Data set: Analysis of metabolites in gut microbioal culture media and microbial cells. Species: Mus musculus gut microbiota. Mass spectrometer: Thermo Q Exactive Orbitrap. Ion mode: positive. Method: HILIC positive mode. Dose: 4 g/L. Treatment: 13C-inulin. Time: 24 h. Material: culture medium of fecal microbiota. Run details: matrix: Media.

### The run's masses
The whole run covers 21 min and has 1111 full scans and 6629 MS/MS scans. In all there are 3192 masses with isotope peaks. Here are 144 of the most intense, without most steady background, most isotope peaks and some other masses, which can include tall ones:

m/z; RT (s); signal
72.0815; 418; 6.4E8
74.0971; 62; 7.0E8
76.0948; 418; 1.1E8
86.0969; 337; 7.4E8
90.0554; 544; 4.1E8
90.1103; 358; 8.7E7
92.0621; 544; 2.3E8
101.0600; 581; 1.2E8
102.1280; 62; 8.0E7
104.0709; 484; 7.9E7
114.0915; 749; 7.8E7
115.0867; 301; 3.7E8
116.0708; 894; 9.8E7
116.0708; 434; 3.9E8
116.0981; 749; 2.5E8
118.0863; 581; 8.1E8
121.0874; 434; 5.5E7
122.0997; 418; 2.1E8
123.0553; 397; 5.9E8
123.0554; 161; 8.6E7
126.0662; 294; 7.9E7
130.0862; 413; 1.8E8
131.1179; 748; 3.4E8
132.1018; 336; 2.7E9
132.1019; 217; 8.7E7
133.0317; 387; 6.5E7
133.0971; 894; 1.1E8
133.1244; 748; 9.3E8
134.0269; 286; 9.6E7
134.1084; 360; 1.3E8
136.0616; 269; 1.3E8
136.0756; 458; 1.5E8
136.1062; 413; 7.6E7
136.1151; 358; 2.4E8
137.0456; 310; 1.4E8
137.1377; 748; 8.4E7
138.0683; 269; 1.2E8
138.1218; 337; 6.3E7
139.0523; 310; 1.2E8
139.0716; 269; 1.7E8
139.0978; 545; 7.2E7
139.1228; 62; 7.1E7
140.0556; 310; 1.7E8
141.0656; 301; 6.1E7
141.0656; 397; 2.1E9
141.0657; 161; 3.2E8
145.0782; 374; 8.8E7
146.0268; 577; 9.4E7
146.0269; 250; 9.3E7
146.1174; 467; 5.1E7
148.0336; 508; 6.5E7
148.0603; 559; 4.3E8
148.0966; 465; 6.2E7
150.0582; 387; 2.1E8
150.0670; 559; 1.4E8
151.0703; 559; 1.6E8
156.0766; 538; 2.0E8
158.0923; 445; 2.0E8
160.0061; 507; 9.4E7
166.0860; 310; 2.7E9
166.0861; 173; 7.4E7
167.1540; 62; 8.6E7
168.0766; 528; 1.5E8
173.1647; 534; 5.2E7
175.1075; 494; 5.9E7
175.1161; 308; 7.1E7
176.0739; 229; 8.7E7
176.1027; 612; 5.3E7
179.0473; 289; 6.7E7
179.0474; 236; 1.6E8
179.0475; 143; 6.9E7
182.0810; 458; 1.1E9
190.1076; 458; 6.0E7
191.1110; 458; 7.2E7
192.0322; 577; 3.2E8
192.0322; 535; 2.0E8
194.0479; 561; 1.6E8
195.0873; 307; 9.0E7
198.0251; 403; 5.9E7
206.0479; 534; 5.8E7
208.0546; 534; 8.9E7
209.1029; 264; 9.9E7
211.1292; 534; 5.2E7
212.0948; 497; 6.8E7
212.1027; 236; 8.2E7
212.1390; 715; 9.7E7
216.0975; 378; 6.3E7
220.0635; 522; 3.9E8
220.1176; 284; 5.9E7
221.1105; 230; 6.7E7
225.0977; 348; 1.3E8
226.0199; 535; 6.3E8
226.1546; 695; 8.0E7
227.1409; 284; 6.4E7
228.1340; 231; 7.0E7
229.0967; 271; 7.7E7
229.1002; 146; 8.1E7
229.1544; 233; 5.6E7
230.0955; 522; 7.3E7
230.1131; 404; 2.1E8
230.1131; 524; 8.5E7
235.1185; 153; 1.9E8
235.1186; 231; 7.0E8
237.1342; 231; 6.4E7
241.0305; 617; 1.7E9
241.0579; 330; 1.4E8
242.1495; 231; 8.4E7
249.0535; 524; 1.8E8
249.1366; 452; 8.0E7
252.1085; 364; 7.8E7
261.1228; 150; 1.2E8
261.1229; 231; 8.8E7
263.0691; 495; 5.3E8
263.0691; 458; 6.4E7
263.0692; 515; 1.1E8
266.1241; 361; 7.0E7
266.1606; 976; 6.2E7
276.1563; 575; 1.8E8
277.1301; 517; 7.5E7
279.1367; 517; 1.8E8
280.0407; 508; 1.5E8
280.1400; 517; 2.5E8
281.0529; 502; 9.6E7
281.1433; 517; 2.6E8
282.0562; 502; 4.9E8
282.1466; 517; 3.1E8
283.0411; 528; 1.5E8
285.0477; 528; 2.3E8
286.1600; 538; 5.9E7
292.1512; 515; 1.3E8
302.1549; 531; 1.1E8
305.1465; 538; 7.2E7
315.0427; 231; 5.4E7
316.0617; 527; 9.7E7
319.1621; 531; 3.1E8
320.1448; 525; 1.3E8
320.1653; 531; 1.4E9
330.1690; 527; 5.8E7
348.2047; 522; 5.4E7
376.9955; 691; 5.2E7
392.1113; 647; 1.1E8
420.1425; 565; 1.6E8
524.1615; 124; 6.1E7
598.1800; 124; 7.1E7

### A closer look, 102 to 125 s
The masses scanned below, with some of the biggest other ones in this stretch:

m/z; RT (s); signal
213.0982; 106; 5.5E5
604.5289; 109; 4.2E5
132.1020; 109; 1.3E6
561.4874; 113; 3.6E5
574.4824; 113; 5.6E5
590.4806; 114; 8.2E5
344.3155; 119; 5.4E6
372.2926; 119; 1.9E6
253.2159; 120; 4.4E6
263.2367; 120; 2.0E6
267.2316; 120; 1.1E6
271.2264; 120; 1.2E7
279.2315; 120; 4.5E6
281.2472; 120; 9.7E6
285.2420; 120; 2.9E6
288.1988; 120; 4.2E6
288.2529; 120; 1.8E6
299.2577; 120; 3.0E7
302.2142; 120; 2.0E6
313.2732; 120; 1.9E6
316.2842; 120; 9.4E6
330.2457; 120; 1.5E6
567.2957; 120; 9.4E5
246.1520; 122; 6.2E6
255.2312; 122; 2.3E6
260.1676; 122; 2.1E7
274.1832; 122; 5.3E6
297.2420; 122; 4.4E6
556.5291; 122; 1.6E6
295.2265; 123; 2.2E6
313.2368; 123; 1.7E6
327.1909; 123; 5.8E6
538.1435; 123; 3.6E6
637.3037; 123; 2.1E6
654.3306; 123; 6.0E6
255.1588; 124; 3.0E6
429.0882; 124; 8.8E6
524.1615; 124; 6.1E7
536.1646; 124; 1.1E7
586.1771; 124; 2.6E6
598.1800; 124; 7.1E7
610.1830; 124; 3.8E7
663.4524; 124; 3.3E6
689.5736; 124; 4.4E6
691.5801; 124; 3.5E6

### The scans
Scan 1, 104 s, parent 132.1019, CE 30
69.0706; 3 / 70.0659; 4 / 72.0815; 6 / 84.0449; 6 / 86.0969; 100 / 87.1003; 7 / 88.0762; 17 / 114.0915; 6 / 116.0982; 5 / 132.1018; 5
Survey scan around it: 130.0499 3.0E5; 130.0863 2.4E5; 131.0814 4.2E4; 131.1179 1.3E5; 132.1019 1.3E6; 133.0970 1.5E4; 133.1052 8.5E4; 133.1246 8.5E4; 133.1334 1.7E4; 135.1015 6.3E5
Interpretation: C6H14NO2+; most likely C6H13NO2 as [M+H]+. No structure assigned. (p = 0.96). Class: Carboxylic acids and derivatives.
Assigned peaks:
- m/z 132.1018 C6H14NO2+ precursor
- m/z 114.0915 C6H12NO+ (H2O lost)
- m/z 88.0762 C4H10NO+ (C2H4O lost)
- m/z 86.0969 C5H12N+ (CH2O2 lost)
- m/z 84.0449 C4H6NO+
- m/z 72.0815 C4H10N+ (C2H4O2 lost)
Ranked candidates for C6H13NO2 [M+H]+:
- Leucine, CC(C)CC(N)C(=O)O, p=0.41
- Isoleucine, CCC(C)C(N)C(=O)O, p=0.05
- not listed, p=0.54

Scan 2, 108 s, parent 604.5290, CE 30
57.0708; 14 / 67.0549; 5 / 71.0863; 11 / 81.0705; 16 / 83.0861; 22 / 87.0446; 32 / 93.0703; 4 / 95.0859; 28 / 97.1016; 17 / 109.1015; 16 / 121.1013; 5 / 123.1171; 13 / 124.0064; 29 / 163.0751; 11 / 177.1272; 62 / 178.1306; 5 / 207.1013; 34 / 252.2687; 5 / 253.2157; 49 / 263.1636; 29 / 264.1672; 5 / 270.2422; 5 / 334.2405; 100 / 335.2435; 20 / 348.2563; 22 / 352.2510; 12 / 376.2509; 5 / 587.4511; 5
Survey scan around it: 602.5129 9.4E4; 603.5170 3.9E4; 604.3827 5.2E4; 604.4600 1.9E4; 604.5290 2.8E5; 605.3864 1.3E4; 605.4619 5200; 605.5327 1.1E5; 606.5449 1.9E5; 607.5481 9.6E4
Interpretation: Fragments with one fitting formula: 123.1171 C9H15+, 109.1015 C8H13+, 97.1016 C7H13+, 95.0859 C7H11+, 87.0446 C4H7O2+, 83.0861 C6H11+, 81.0705 C6H9+, 71.0863 C5H11+.

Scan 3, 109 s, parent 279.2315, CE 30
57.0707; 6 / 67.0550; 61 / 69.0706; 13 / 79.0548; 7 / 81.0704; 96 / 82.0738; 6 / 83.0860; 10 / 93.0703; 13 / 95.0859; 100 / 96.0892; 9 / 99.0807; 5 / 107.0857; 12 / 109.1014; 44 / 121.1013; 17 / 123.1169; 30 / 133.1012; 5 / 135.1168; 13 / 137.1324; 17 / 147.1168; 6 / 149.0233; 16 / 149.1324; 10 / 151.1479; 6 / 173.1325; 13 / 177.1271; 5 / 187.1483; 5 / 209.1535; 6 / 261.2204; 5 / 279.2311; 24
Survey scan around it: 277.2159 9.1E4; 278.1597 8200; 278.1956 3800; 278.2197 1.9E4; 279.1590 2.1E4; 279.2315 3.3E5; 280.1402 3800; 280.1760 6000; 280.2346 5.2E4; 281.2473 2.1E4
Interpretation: Ion formula C18H31O2+; adduct and structure open. (p = 1.00). Class: Fatty Acyls.
Assigned peaks:
- m/z 279.2311 C18H31O2+ precursor
- m/z 209.1535 C13H21O2+ (C5H10 lost)
- m/z 177.1271 C12H17O+
- m/z 151.1479 C11H19+
- m/z 149.1324 C11H17+
- m/z 147.1168 C11H15+
- m/z 137.1324 C10H17+
- m/z 135.1168 C10H15+
- m/z 133.1012 C10H13+
- m/z 123.1169 C9H15+
- m/z 121.1013 C9H13+
- m/z 109.1014 C8H13+
- m/z 107.0857 C8H11+
- m/z 99.0807 C6H11O+
- m/z 95.0859 C7H11+
- m/z 93.0703 C7H9+
- m/z 83.0860 C6H11+
- m/z 81.0704 C6H9+
- m/z 79.0548 C6H7+
- m/z 69.0706 C5H9+
- m/z 67.0550 C5H7+
- m/z 57.0707 C4H9+

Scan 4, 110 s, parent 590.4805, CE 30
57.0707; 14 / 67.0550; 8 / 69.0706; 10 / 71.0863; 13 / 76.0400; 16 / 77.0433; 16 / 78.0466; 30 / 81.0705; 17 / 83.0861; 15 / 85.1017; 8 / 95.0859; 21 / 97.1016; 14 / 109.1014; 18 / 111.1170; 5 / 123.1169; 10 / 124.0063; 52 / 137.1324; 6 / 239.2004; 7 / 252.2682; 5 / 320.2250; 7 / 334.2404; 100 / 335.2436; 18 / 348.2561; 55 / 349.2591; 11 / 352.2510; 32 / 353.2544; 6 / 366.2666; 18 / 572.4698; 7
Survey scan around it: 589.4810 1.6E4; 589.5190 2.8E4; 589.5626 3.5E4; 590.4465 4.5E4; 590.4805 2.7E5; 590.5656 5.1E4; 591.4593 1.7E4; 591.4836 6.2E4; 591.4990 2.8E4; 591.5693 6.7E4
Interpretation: C33H68NO5S+; most likely C33H67NO5S as [M+H]+. No structure assigned. (p = 0.93). Class: Fatty Acyls.
Assigned peaks:
- m/z 572.4698 C33H66NO4S+ (H2O lost)
- m/z 366.2666 C18H40NO4S+
- m/z 352.2510 C17H38NO4S+
- m/z 348.2561 C18H38NO3S+
- m/z 334.2404 C17H36NO3S+
- m/z 320.2250 C16H34NO3S+
- m/z 252.2682 C17H34N+
- m/z 239.2004 C15H27O2+
- m/z 137.1324 C10H17+
- m/z 124.0063 C2H6NO3S+
- m/z 123.1169 C9H15+
- m/z 111.1170 C8H15+
- m/z 109.1014 C8H13+
- m/z 97.1016 C7H13+
- m/z 95.0859 C7H11+
- m/z 85.1017 C6H13+
- m/z 83.0861 C6H11+
- m/z 81.0705 C6H9+
- m/z 78.0466 C6H6+•
- m/z 76.0400 C2H6NO2+
- m/z 71.0863 C5H11+
- m/z 69.0706 C5H9+
- m/z 67.0550 C5H7+
- m/z 57.0707 C4H9+
Ranked candidates for C33H67NO5S [M+H]+:
- 2-(hexadecanoylamino)-3-hydroxyheptadecane-1-sulfonic acid, CCCCCCCCCCCCCCCC(=O)NC(CS(=O)(=O)O)C(O)CCCCCCCCCCCCCC, p=0.13
- CC(C)CCCCCCCCCCCCC(=O)NC(CS(=O)(=O)O)C(O)CCCCCCCCCCCC(C)C (in silico), p=0.03
- not listed, p=0.84

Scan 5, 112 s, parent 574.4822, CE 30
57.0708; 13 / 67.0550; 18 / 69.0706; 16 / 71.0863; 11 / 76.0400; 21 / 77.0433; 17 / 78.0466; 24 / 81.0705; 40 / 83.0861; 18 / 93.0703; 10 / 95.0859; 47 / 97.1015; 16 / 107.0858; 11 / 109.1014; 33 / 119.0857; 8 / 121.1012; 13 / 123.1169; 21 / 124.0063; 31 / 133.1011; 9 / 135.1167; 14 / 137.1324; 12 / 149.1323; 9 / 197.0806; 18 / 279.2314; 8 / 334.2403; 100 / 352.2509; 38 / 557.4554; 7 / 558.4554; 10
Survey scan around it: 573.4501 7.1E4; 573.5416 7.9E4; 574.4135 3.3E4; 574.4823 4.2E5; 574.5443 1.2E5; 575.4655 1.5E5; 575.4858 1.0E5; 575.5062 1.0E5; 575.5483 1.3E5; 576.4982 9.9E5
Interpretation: Ion formula C36H64NO4+; adduct and structure open. A better scan would help confirm this. (p = 0.95).
Assigned peaks:
- m/z 557.4554 C36H61O4+ (NH3 lost)
- m/z 279.2314 C18H31O2+
- m/z 197.0806 C10H13O4+
- m/z 149.1323 C11H17+
- m/z 137.1324 C10H17+
- m/z 135.1167 C10H15+
- m/z 133.1011 C10H13+
- m/z 123.1169 C9H15+
- m/z 121.1012 C9H13+
- m/z 119.0857 C9H11+
- m/z 109.1014 C8H13+
- m/z 107.0858 C8H11+
- m/z 97.1015 C7H13+
- m/z 95.0859 C7H11+
- m/z 93.0703 C7H9+
- m/z 83.0861 C6H11+
- m/z 81.0705 C6H9+
- m/z 78.0466 C6H6+•
- m/z 71.0863 C5H11+
- m/z 69.0706 C5H9+
- m/z 67.0550 C5H7+
- m/z 57.0708 C4H9+

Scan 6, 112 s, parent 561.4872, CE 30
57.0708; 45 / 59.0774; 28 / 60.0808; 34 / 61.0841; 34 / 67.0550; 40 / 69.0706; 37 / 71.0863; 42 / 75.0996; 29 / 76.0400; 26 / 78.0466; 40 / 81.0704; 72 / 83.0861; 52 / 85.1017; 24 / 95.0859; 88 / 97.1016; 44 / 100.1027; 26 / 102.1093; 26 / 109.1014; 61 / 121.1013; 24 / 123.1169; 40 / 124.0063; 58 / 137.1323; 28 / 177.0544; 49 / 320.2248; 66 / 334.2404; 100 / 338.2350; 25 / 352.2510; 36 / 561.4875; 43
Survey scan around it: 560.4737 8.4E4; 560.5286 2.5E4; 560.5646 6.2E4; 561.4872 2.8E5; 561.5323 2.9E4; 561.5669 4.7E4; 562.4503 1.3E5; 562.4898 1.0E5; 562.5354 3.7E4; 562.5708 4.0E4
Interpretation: Tentative composition C36H65O4+. (p = 0.89).
Assigned peaks:
- m/z 561.4875 C36H65O4+ precursor
- m/z 177.0544 C10H9O3+
- m/z 137.1323 C10H17+
- m/z 123.1169 C9H15+
- m/z 121.1013 C9H13+
- m/z 109.1014 C8H13+
- m/z 97.1016 C7H13+
- m/z 95.0859 C7H11+
- m/z 85.1017 C6H13+
- m/z 83.0861 C6H11+
- m/z 81.0704 C6H9+
- m/z 78.0466 C6H6+•
- m/z 71.0863 C5H11+
- m/z 69.0706 C5H9+
- m/z 67.0550 C5H7+
- m/z 57.0708 C4H9+

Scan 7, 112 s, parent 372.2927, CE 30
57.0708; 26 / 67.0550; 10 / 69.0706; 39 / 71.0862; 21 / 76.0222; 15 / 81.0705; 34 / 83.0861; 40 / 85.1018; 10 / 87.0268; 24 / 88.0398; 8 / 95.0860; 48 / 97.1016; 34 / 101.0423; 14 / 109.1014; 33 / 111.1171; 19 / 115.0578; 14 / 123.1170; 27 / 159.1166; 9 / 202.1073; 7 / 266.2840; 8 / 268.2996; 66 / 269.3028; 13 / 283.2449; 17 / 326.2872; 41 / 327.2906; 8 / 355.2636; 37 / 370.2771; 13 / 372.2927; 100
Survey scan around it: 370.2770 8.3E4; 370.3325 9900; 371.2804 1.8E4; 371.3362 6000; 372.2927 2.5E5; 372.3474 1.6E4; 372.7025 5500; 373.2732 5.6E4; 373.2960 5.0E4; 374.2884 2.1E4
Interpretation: C21H42NO2S+; most likely C21H41NO2S as [M+H]+. No structure assigned. (p = 0.90).
Assigned peaks:
- m/z 372.2927 C21H42NO2S+ precursor
- m/z 326.2872 C20H40NS+ (CH2O2 lost)
- m/z 283.2449 C18H35S+ (C3H7NO2 lost)
- m/z 268.2996 C18H38N+
- m/z 266.2840 C18H36N+
- m/z 159.1166 C12H15+
- m/z 123.1170 C9H15+
- m/z 115.0578 C6H11S+
- m/z 111.1171 C8H15+
- m/z 109.1014 C8H13+
- m/z 101.0423 C5H9S+
- m/z 97.1016 C7H13+
- m/z 95.0860 C7H11+
- m/z 88.0398 C3H6NO2+
- m/z 87.0268 C4H7S+
- m/z 85.1018 C6H13+
- m/z 83.0861 C6H11+
- m/z 81.0705 C6H9+
- m/z 76.0222 C2H6NS+
- m/z 71.0862 C5H11+
- m/z 69.0706 C5H9+
- m/z 67.0550 C5H7+
- m/z 57.0708 C4H9+
Ranked candidates for C21H41NO2S [M+H]+:
- CCCCCCCCCCCCCCCCCC1NC(C(=O)O)CS1 (in silico), p=0.20
- not listed, p=0.80

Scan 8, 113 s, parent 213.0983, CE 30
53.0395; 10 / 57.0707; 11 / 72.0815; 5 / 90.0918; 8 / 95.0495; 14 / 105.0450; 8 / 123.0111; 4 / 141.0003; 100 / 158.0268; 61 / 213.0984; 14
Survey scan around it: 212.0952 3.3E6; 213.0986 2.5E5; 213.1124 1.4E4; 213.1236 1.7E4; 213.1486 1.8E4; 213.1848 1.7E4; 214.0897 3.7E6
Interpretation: Tentative composition C7H18NO4S+. What was isolated is the M+1 isotope of that ion.

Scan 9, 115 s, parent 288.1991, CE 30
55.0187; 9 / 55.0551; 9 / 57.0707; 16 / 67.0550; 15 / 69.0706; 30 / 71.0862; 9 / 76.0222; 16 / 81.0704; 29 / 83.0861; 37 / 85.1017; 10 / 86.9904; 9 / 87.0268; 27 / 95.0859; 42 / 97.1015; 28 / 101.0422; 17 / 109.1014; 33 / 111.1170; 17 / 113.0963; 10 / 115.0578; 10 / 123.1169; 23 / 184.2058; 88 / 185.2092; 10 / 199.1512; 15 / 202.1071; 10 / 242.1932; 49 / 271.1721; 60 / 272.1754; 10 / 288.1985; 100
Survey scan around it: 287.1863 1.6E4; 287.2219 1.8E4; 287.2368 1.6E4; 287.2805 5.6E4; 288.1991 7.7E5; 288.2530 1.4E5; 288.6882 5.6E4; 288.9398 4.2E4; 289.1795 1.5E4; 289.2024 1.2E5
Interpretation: Tentatively 2-undecyl-1,3-thiazolidine-4-carboxylic Acid, CCCCCCCCCCCC1NC(C(=O)O)CS1 or a related isomer (C15H29NO2S, [M+H]+). (p = 0.56). Class: Carboxylic acids and derivatives.
Assigned peaks:
- m/z 288.1985 C15H30NO2S+ precursor
- m/z 271.1721 C15H27O2S+ (NH3 lost)
- m/z 242.1932 C14H28NS+ (CH2O2 lost)
- m/z 199.1512 C12H23S+ (C3H7NO2 lost)
- m/z 184.2058 C12H26N+
- m/z 123.1169 C9H15+
- m/z 115.0578 C6H11S+
- m/z 113.0963 C7H13O+
- m/z 111.1170 C8H15+
- m/z 109.1014 C8H13+
- m/z 101.0422 C5H9S+
- m/z 97.1015 C7H13+
- m/z 95.0859 C7H11+
- m/z 87.0268 C4H7S+
- m/z 86.9904 C3H3OS+
- m/z 85.1017 C6H13+
- m/z 83.0861 C6H11+
- m/z 81.0704 C6H9+
- m/z 76.0222 C2H6NS+
- m/z 71.0862 C5H11+
- m/z 69.0706 C5H9+
- m/z 67.0550 C5H7+
- m/z 57.0707 C4H9+
- m/z 55.0551 C4H7+
- m/z 55.0187 C3H3O+

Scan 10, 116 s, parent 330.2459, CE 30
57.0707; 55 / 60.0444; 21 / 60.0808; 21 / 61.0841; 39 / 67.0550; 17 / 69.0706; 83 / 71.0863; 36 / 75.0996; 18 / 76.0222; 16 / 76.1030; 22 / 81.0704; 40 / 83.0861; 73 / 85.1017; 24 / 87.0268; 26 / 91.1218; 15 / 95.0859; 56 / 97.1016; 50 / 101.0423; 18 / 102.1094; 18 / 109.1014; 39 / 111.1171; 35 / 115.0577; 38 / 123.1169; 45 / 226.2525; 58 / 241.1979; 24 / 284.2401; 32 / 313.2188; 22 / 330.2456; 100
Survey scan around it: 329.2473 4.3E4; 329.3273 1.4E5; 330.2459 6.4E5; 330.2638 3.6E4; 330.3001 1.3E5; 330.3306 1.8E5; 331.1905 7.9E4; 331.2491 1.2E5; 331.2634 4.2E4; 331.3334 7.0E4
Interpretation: Tentative composition C18H36NO2S+. (p = 0.60).
Assigned peaks:
- m/z 330.2456 C18H36NO2S+ precursor
- m/z 313.2188 C18H33O2S+ (NH3 lost)
- m/z 284.2401 C17H34NS+ (CH2O2 lost)
- m/z 241.1979 C15H29S+ (C3H7NO2 lost)
- m/z 226.2525 C15H32N+
- m/z 123.1169 C9H15+
- m/z 115.0577 C6H11S+
- m/z 111.1171 C8H15+
- m/z 109.1014 C8H13+
- m/z 101.0423 C5H9S+
- m/z 97.1016 C7H13+
- m/z 95.0859 C7H11+
- m/z 87.0268 C4H7S+
- m/z 85.1017 C6H13+
- m/z 83.0861 C6H11+
- m/z 81.0704 C6H9+
- m/z 76.0222 C2H6NS+
- m/z 71.0863 C5H11+
- m/z 69.0706 C5H9+
- m/z 67.0550 C5H7+
- m/z 60.0808 C3H10N+
- m/z 60.0444 C2H6NO+
- m/z 57.0707 C4H9+

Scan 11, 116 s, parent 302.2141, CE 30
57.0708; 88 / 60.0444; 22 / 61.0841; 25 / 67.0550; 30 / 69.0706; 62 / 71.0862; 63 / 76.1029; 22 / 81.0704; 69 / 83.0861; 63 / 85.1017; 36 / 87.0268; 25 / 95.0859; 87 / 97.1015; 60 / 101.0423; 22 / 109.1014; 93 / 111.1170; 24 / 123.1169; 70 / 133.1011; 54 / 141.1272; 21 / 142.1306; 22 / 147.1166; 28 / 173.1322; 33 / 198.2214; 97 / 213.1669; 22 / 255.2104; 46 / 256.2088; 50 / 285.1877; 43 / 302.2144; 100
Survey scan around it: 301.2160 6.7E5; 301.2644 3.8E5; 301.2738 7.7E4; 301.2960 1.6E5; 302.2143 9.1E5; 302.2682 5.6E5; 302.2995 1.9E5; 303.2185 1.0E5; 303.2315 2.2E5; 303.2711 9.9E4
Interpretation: Tentatively 2-dodecyl-1,3-thiazolidine-4-carboxylic acid, CCCCCCCCCCCCC1NC(C(=O)O)CS1 or a related isomer (C16H31NO2S, [M+H]+). (p = 0.50).
Assigned peaks:
- m/z 302.2144 C16H32NO2S+ precursor
- m/z 285.1877 C16H29O2S+ (NH3 lost)
- m/z 256.2088 C15H30NS+ (CH2O2 lost)
- m/z 213.1669 C13H25S+ (C3H7NO2 lost)
- m/z 198.2214 C13H28N+
- m/z 173.1322 C13H17+
- m/z 147.1166 C11H15+
- m/z 141.1272 C9H17O+
- m/z 133.1011 C10H13+
- m/z 123.1169 C9H15+
- m/z 111.1170 C8H15+
- m/z 109.1014 C8H13+
- m/z 101.0423 C5H9S+
- m/z 97.1015 C7H13+
- m/z 95.0859 C7H11+
- m/z 87.0268 C4H7S+
- m/z 85.1017 C6H13+
- m/z 83.0861 C6H11+
- m/z 81.0704 C6H9+
- m/z 71.0862 C5H11+
- m/z 69.0706 C5H9+
- m/z 67.0550 C5H7+
- m/z 60.0444 C2H6NO+
- m/z 57.0708 C4H9+
Ranked candidates for C16H31NO2S [M+H]+:
- 2-dodecyl-1,3-thiazolidine-4-carboxylic acid, CCCCCCCCCCCCC1NC(C(=O)O)CS1, p=0.29
- not listed, p=0.71

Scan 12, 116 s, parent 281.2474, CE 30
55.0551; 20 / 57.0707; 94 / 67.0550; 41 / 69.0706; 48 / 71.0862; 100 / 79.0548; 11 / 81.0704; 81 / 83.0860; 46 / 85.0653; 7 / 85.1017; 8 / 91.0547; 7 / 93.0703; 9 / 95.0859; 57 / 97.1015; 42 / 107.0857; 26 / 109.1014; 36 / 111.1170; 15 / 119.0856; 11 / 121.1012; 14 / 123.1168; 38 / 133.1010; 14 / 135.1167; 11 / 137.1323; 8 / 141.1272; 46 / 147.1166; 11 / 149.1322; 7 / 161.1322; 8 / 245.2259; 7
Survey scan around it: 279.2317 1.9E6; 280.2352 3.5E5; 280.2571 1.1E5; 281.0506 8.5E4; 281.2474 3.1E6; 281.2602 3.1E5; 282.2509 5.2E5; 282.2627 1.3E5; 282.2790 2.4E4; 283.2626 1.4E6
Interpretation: Ion formula C18H33O2+; adduct and structure open. (p = 1.00).
Assigned peaks:
- m/z 245.2259 C18H29+ (2 H2O lost)
- m/z 149.1322 C11H17+
- m/z 147.1166 C11H15+
- m/z 141.1272 C9H17O+
- m/z 137.1323 C10H17+
- m/z 135.1167 C10H15+
- m/z 133.1010 C10H13+
- m/z 123.1168 C9H15+
- m/z 121.1012 C9H13+
- m/z 119.0856 C9H11+
- m/z 111.1170 C8H15+
- m/z 109.1014 C8H13+
- m/z 107.0857 C8H11+
- m/z 97.1015 C7H13+
- m/z 95.0859 C7H11+
- m/z 93.0703 C7H9+
- m/z 91.0547 C7H7+
- m/z 85.1017 C6H13+
- m/z 85.0653 C5H9O+
- m/z 83.0860 C6H11+
- m/z 81.0704 C6H9+
- m/z 79.0548 C6H7+
- m/z 71.0862 C5H11+
- m/z 69.0706 C5H9+
- m/z 67.0550 C5H7+
- m/z 57.0707 C4H9+
- m/z 55.0551 C4H7+

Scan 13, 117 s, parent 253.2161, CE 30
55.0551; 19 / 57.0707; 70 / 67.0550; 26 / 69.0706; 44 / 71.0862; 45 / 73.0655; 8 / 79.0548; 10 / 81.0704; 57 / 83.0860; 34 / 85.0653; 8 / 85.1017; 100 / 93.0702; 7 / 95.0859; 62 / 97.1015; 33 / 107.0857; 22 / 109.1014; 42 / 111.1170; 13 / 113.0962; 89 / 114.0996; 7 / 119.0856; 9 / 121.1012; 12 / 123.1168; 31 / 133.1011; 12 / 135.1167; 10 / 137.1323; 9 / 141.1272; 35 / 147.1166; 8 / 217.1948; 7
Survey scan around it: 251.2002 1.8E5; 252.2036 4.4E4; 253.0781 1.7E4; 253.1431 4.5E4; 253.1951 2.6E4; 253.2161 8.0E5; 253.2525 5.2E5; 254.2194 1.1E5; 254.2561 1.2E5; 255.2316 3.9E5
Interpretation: Ion formula C16H29O2+; adduct and structure open. (p = 1.00).
Assigned peaks:
- m/z 217.1948 C16H25+ (2 H2O lost)
- m/z 141.1272 C9H17O+
- m/z 137.1323 C10H17+
- m/z 135.1167 C10H15+
- m/z 133.1011 C10H13+
- m/z 123.1168 C9H15+
- m/z 121.1012 C9H13+
- m/z 119.0856 C9H11+
- m/z 113.0962 C7H13O+
- m/z 111.1170 C8H15+
- m/z 109.1014 C8H13+
- m/z 107.0857 C8H11+
- m/z 97.1015 C7H13+
- m/z 95.0859 C7H11+
- m/z 93.0702 C7H9+
- m/z 85.1017 C6H13+
- m/z 85.0653 C5H9O+
- m/z 83.0860 C6H11+
- m/z 81.0704 C6H9+
- m/z 79.0548 C6H7+
- m/z 73.0655 C4H9O+
- m/z 71.0862 C5H11+
- m/z 69.0706 C5H9+
- m/z 67.0550 C5H7+
- m/z 57.0707 C4H9+
- m/z 55.0551 C4H7+

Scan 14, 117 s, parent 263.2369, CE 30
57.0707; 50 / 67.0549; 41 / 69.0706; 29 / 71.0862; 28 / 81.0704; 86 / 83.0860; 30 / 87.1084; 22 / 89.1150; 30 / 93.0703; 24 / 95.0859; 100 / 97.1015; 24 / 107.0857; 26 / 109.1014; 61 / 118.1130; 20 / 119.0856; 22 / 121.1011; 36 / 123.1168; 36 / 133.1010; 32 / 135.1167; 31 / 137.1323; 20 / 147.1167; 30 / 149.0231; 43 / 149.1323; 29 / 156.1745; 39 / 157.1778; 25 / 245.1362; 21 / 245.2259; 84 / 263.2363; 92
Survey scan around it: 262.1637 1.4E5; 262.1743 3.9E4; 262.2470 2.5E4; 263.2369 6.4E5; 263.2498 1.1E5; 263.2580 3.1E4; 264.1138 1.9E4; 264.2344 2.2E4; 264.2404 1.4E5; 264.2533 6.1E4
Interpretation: Ion formula C18H31O+; adduct and structure open. (p = 1.00).
Assigned peaks:
- m/z 263.2363 C18H31O+ precursor
- m/z 245.2259 C18H29+ (H2O lost)
- m/z 149.1323 C11H17+
- m/z 147.1167 C11H15+
- m/z 137.1323 C10H17+
- m/z 135.1167 C10H15+
- m/z 133.1010 C10H13+
- m/z 123.1168 C9H15+
- m/z 121.1011 C9H13+
- m/z 119.0856 C9H11+
- m/z 109.1014 C8H13+
- m/z 107.0857 C8H11+
- m/z 97.1015 C7H13+
- m/z 95.0859 C7H11+
- m/z 93.0703 C7H9+
- m/z 83.0860 C6H11+
- m/z 81.0704 C6H9+
- m/z 71.0862 C5H11+
- m/z 69.0706 C5H9+
- m/z 67.0549 C5H7+
- m/z 57.0707 C4H9+

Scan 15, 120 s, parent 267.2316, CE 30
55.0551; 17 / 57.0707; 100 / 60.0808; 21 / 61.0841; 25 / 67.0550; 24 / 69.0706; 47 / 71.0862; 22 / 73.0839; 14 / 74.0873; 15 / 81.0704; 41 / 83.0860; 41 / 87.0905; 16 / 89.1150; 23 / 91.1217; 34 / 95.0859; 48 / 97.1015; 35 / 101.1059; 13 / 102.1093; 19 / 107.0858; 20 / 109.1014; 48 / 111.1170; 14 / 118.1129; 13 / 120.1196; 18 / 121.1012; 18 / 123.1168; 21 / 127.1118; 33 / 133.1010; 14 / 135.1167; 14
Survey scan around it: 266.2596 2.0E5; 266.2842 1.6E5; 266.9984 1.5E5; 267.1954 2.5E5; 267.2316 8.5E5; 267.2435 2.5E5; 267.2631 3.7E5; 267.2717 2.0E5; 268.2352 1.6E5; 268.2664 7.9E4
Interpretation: Ion formula C17H31O2+; adduct and structure open. (p = 1.00).
Assigned peaks:
- m/z 135.1167 C10H15+
- m/z 133.1010 C10H13+
- m/z 127.1118 C8H15O+
- m/z 123.1168 C9H15+
- m/z 121.1012 C9H13+
- m/z 111.1170 C8H15+
- m/z 109.1014 C8H13+
- m/z 107.0858 C8H11+
- m/z 97.1015 C7H13+
- m/z 95.0859 C7H11+
- m/z 83.0860 C6H11+
- m/z 81.0704 C6H9+
- m/z 71.0862 C5H11+
- m/z 69.0706 C5H9+
- m/z 67.0550 C5H7+
- m/z 57.0707 C4H9+
- m/z 55.0551 C4H7+
Ranked candidates for C17H32O3 [M+H-H2O]+:
- 10-oxoheptadecanoic acid, CCCCCCCC(=O)CCCCCCCCC(=O)O (in silico), p=0.13
- 13-oxoheptadecanoic acid, CCCCC(=O)CCCCCCCCCCCC(=O)O, p=0.04
- not listed, p=0.83

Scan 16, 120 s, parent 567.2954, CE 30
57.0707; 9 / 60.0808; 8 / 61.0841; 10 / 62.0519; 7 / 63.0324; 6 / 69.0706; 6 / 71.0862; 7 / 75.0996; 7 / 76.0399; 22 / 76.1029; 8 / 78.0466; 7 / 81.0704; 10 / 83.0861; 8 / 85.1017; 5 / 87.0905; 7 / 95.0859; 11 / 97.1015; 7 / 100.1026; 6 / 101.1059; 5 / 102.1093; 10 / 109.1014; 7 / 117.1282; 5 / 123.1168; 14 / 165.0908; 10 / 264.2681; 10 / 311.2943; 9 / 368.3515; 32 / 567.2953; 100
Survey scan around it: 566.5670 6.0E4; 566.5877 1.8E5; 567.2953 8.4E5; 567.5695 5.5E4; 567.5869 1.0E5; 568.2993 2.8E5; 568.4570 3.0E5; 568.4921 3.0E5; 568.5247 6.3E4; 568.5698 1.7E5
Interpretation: Fragments with one fitting formula: 123.1168 C9H15+, 117.1282 C7H17O+, 109.1014 C8H13+, 97.1015 C7H13+, 95.0859 C7H11+, 85.1017 C6H13+, 83.0861 C6H11+, 81.0704 C6H9+, 76.0399 C2H6NO2+, 71.0862 C5H11+, 60.0808 C3H10N+.

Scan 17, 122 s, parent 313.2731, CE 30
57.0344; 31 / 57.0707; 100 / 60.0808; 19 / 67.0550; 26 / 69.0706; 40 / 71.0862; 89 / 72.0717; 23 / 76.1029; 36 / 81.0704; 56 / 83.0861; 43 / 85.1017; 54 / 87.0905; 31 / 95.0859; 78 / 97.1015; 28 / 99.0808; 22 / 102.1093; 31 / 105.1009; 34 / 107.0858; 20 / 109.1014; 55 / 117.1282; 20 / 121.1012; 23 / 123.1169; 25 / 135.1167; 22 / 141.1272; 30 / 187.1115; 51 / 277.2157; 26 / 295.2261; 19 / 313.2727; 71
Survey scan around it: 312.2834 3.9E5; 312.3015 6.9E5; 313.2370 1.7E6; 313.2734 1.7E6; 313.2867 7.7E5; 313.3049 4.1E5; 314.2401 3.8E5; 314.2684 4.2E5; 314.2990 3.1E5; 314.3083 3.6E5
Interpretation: Ion formula C19H37O3+; adduct and structure open. (p = 0.99).
Assigned peaks:
- m/z 313.2727 C19H37O3+ precursor
- m/z 141.1272 C9H17O+
- m/z 135.1167 C10H15+
- m/z 123.1169 C9H15+
- m/z 121.1012 C9H13+
- m/z 117.1282 C7H17O+
- m/z 109.1014 C8H13+
- m/z 107.0858 C8H11+
- m/z 99.0808 C6H11O+
- m/z 97.1015 C7H13+
- m/z 95.0859 C7H11+
- m/z 85.1017 C6H13+
- m/z 83.0861 C6H11+
- m/z 81.0704 C6H9+
- m/z 71.0862 C5H11+
- m/z 69.0706 C5H9+
- m/z 67.0550 C5H7+
- m/z 57.0707 C4H9+
- m/z 57.0344 C3H5O+

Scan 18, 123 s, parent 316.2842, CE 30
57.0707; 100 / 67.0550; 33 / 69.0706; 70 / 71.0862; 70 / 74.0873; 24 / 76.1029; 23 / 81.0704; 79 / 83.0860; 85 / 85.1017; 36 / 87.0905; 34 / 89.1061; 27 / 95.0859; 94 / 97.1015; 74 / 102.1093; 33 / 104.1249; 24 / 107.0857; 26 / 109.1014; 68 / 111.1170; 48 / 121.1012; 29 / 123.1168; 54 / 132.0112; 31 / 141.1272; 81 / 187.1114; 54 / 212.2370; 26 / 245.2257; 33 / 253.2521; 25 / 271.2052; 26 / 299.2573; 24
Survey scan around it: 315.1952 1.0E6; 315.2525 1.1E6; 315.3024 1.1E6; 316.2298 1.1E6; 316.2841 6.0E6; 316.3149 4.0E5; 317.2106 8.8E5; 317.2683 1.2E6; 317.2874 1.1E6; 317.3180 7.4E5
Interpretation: Ion formula C18H38NO3+; adduct and structure open. (p = 1.00). Class: Fatty Acyls.
Assigned peaks:
- m/z 299.2573 C18H35O3+ (NH3 lost)
- m/z 253.2521 C17H33O+ (CH5NO2 lost)
- m/z 245.2257 C18H29+
- m/z 212.2370 C14H30N+
- m/z 141.1272 C9H17O+
- m/z 123.1168 C9H15+
- m/z 121.1012 C9H13+
- m/z 111.1170 C8H15+
- m/z 109.1014 C8H13+
- m/z 107.0857 C8H11+
- m/z 97.1015 C7H13+
- m/z 95.0859 C7H11+
- m/z 85.1017 C6H13+
- m/z 83.0860 C6H11+
- m/z 81.0704 C6H9+
- m/z 71.0862 C5H11+
- m/z 69.0706 C5H9+
- m/z 67.0550 C5H7+
- m/z 57.0707 C4H9+

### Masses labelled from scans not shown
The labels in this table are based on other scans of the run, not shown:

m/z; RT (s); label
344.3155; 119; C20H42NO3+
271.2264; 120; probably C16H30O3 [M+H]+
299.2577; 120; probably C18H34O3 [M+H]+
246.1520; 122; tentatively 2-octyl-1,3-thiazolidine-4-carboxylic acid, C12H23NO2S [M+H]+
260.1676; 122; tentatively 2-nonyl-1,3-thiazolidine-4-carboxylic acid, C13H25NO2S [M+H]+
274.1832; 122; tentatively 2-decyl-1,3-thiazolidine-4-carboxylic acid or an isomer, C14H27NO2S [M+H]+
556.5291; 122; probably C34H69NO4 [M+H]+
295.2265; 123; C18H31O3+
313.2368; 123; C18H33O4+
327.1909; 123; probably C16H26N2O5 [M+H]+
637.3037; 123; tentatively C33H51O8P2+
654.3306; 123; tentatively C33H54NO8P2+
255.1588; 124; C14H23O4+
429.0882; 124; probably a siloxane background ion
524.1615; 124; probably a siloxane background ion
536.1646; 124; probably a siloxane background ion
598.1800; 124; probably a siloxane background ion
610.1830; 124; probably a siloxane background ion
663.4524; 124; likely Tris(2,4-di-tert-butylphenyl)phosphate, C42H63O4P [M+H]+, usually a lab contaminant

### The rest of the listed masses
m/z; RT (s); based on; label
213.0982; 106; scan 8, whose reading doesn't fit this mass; not assigned
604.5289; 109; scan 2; not assigned
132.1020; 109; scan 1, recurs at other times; probably C6H13NO2 [M+H]+ (perhaps background, or a peak's tail)
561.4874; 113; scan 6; tentatively C36H65O4+
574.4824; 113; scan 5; probably C36H64NO4+
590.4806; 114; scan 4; probably C33H67NO5S [M+H]+
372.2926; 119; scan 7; probably C21H41NO2S [M+H]+
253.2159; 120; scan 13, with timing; probably [M+H-H2O]+ of the molecule that gives 271.2264 (C16H30O3)
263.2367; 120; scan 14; C18H31O+
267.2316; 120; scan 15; C17H31O2+
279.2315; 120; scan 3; C18H31O2+
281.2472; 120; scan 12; C18H33O2+
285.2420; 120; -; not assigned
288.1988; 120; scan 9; tentatively 2-undecyl-1,3-thiazolidine-4-carboxylic Acid or an isomer, C15H29NO2S [M+H]+
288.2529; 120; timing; probably [M+NH4]+ of the molecule that gives 271.2264 (C16H30O3)
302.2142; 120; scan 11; tentatively 2-dodecyl-1,3-thiazolidine-4-carboxylic acid or an isomer, C16H31NO2S [M+H]+
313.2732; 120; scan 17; C19H37O3+
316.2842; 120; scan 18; C18H38NO3+
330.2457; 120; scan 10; tentatively C18H36NO2S+
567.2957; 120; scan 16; not assigned
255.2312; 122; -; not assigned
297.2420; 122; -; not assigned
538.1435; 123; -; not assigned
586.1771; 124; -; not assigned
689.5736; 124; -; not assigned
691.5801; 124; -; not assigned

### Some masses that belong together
- At 120 s, 3 masses probably come from one molecule, C16H30O3: 271.2264 [M+H]+, 288.2529 [M+NH4]+ and 253.2159 [M+H-H2O]+.